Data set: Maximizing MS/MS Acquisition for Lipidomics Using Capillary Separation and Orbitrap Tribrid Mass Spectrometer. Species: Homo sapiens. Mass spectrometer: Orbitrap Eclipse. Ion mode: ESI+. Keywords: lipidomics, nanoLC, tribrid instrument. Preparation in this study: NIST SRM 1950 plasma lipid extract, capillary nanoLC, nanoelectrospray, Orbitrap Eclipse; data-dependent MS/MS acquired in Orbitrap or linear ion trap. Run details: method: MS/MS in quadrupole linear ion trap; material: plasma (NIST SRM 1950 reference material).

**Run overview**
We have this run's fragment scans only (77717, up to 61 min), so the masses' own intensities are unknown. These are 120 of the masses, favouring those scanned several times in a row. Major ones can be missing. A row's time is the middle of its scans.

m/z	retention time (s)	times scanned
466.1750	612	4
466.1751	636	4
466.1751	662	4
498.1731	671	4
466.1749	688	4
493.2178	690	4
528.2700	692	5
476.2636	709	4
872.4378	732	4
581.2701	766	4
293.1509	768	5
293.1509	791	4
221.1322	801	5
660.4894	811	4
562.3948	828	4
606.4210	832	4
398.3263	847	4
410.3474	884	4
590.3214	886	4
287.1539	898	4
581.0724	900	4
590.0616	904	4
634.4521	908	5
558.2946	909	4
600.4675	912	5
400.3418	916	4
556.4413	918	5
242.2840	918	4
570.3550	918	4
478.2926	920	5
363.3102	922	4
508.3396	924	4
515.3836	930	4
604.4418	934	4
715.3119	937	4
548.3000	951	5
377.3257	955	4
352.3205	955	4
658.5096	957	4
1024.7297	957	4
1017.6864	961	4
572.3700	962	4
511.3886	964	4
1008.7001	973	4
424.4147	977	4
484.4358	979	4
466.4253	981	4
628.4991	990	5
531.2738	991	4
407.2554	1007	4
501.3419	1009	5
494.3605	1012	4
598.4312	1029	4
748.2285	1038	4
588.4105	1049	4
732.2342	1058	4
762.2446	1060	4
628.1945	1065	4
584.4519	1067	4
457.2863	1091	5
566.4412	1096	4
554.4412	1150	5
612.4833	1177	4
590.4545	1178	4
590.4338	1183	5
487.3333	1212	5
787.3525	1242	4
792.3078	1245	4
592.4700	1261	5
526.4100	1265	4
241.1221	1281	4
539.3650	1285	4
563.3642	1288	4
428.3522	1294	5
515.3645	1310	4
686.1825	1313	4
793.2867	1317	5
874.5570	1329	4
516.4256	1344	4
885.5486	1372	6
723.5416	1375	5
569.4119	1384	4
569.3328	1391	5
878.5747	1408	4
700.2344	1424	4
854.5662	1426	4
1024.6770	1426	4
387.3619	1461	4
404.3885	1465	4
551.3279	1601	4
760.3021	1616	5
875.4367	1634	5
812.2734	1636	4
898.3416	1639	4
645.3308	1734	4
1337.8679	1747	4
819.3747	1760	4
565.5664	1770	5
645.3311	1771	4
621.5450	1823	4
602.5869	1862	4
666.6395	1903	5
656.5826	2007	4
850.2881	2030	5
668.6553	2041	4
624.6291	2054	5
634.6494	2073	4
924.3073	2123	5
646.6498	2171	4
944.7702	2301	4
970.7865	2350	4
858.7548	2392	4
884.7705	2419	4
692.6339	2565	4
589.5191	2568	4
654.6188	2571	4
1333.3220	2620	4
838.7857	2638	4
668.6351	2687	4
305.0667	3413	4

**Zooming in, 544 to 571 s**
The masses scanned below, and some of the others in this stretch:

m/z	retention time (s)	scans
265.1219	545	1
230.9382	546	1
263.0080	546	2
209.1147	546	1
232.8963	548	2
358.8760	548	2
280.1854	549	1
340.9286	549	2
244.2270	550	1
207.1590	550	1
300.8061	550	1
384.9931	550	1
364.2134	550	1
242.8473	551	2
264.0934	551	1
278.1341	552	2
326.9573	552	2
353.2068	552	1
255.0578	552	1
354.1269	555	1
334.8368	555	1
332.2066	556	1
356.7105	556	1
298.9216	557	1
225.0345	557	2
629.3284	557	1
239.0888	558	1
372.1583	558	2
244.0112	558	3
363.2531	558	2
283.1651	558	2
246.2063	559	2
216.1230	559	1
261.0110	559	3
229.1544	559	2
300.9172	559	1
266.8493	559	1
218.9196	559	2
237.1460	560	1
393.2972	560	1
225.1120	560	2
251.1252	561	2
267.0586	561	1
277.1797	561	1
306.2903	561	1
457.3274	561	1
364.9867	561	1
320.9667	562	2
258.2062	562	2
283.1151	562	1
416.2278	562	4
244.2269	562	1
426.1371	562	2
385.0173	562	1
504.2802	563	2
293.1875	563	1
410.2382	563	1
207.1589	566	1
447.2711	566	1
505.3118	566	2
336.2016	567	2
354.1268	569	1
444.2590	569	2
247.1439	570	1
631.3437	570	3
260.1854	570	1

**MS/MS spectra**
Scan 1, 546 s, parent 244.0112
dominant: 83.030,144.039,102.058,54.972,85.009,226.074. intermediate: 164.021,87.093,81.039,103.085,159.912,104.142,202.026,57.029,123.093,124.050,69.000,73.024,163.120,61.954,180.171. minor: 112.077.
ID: Formula: undetermined. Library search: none.

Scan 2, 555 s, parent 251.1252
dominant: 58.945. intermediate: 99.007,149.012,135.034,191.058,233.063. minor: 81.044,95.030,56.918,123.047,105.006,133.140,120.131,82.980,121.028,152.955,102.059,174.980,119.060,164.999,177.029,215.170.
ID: Best ion formula, uncertain: C12H20NaO4+. Much of the strong signal is not assigned to this ion.

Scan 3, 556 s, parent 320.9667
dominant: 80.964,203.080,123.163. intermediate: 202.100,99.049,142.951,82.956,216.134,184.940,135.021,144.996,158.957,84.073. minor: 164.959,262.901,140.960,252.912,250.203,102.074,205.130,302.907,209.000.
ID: Reads as inorganic or metal-containing ion. A better scan would help confirm this.

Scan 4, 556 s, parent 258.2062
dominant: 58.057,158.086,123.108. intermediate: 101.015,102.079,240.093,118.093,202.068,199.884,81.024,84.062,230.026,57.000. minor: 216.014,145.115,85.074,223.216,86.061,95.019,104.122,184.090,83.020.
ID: Best ion formula, uncertain: C14H28NO3+. Much of the strong signal is not assigned to this ion.

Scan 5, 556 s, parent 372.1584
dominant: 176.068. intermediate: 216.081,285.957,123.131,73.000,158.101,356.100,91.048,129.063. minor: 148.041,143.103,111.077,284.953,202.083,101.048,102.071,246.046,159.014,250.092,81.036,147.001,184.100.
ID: The ion is C19H23ClN5O+. A better scan would help confirm this.

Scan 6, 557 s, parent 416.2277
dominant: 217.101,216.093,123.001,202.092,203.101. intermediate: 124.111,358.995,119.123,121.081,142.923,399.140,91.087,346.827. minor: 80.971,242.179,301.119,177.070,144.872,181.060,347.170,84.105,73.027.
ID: The ion is C20H34NO8+. A better scan would help confirm this. Much of the strong signal is not assigned to this ion.

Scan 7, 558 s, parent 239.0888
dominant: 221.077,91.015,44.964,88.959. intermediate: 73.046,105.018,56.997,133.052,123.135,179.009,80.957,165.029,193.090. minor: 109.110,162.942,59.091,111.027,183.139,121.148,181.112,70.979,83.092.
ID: Best ion formula, uncertain: C10H16NaO5+.

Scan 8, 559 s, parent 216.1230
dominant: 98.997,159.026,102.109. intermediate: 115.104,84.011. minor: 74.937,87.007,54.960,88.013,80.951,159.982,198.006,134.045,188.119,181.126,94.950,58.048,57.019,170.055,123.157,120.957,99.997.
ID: Best ion formula, uncertain: C10H18NO4+. Much of the strong signal is not assigned to this ion.

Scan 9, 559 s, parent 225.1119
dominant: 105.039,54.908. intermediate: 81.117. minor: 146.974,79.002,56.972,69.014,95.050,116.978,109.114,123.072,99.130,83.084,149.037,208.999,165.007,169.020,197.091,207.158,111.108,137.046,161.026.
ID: The ion is C12H17O4+. A better scan would help confirm this. Much of the strong signal is not assigned to this ion.

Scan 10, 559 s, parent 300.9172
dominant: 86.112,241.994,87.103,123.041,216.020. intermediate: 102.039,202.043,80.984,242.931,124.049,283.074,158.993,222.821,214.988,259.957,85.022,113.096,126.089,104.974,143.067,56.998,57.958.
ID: Formula: undetermined. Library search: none.

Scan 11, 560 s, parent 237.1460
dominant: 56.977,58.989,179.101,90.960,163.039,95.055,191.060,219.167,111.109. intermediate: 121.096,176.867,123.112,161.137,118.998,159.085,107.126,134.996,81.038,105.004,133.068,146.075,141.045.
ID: Formula: undetermined. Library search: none.

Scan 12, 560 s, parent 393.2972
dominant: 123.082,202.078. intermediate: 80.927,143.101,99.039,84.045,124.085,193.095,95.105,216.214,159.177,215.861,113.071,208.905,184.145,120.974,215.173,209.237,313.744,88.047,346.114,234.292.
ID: Formula: undetermined. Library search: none.

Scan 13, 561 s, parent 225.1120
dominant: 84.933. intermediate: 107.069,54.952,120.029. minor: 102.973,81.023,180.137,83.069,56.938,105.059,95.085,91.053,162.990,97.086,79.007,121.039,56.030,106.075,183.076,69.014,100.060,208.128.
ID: The ion is C12H17O4+. A better scan would help confirm this. Much of the strong signal is not assigned to this ion.

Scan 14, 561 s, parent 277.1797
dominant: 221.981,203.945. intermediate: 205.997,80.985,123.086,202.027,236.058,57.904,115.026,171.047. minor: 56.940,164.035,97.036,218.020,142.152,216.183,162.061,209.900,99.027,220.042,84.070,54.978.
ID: Best ion formula, uncertain: C17H25O3+. Much of the strong signal is not assigned to this ion.

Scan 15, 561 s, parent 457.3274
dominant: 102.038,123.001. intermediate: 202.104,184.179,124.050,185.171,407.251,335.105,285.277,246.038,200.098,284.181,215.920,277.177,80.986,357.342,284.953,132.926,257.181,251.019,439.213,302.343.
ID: Formula: undetermined. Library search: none.

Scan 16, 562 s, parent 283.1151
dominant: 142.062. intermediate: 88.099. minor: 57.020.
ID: Possibly a dimer of the ion at 142.062. Formula: undetermined. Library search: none.

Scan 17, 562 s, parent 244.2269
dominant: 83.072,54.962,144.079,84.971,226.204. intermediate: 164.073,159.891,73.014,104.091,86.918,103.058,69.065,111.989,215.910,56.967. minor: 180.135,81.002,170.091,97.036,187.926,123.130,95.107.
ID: Best ion formula, uncertain: C14H30NO2+. Much of the strong signal is not assigned to this ion.

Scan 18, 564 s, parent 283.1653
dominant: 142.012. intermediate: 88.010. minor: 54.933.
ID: Best ion formula, uncertain: C14H23N2O4+. A better scan would help confirm this.

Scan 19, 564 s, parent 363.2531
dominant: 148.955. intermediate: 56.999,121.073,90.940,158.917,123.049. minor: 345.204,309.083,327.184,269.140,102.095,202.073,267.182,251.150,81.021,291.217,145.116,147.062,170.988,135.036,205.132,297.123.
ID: Best ion formula, uncertain: C22H35O4+. A better scan would help confirm this. Much of the strong signal is not assigned to this ion.

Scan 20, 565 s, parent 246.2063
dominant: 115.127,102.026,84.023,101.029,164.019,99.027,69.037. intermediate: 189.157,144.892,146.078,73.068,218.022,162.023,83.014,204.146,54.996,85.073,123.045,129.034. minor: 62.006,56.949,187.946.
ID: Best ion formula, uncertain: C13H28NO3+. Much of the strong signal is not assigned to this ion.

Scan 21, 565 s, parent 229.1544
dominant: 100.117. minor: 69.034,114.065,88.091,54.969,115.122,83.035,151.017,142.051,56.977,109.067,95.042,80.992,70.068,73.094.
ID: Best ion formula, uncertain: C11H21N2O3+. A better scan would help confirm this. Much of the strong signal is not assigned to this ion.

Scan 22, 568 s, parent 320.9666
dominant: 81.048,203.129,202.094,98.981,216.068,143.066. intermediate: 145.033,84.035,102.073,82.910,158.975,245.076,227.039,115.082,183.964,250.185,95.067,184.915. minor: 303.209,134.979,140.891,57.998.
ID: Reads as inorganic or metal-containing ion. A better scan would help confirm this.

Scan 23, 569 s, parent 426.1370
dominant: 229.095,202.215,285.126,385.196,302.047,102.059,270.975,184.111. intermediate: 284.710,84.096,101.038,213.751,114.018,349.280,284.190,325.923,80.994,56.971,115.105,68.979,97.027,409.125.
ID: Formula: undetermined. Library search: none.

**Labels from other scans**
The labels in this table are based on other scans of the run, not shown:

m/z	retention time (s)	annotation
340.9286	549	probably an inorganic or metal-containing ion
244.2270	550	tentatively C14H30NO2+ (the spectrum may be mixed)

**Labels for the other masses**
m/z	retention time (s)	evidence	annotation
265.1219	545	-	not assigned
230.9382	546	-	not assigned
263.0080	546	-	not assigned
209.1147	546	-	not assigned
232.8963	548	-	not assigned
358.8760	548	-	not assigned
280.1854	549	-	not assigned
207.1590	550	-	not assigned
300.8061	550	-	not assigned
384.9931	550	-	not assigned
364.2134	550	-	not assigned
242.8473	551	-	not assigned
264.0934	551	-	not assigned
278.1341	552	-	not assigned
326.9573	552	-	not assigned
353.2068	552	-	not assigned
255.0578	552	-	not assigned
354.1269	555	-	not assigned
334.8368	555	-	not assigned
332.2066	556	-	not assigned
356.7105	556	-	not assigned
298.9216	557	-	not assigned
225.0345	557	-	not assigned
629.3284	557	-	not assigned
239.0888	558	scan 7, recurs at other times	tentatively C10H16NaO5+ (perhaps background, or a peak's tail)
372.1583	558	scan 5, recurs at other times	probably C19H23ClN5O+ (perhaps background, or a peak's tail)
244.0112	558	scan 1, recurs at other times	not assigned (perhaps background, or a peak's tail)
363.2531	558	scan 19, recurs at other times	tentatively C22H35O4+ (the spectrum may be mixed) (perhaps background, or a peak's tail)
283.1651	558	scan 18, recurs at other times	tentatively C14H23N2O4+ (perhaps background, or a peak's tail)
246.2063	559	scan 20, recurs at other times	tentatively C13H28NO3+ (the spectrum may be mixed) (perhaps background, or a peak's tail)
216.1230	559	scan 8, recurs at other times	tentatively C10H18NO4+ (the spectrum may be mixed) (perhaps background, or a peak's tail)
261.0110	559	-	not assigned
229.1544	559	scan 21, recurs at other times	tentatively C11H21N2O3+ (the spectrum may be mixed) (perhaps background, or a peak's tail)
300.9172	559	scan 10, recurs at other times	not assigned (perhaps background, or a peak's tail)
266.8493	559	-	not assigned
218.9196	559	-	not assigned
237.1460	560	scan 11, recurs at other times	not assigned (perhaps background, or a peak's tail)
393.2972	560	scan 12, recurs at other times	not assigned (perhaps background, or a peak's tail)
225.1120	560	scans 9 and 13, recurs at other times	probably C12H17O4+ (the spectrum may be mixed) (perhaps background, or a peak's tail)
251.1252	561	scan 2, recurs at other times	tentatively C12H20NaO4+ (the spectrum may be mixed) (perhaps background, or a peak's tail)
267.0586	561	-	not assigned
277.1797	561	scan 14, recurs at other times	tentatively C17H25O3+ (the spectrum may be mixed) (perhaps background, or a peak's tail)
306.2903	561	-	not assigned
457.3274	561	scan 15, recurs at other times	not assigned (perhaps background, or a peak's tail)
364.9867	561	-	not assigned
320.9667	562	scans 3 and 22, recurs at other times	probably an inorganic or metal-containing ion (perhaps background, or a peak's tail)
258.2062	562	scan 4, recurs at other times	tentatively C14H28NO3+ (the spectrum may be mixed) (perhaps background, or a peak's tail)
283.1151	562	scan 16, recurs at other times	not assigned (perhaps background, or a peak's tail)
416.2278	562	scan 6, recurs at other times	probably C20H34NO8+ (the spectrum may be mixed) (perhaps background, or a peak's tail)
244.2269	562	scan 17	tentatively C14H30NO2+ (the spectrum may be mixed)
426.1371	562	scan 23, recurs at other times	not assigned (perhaps background, or a peak's tail)
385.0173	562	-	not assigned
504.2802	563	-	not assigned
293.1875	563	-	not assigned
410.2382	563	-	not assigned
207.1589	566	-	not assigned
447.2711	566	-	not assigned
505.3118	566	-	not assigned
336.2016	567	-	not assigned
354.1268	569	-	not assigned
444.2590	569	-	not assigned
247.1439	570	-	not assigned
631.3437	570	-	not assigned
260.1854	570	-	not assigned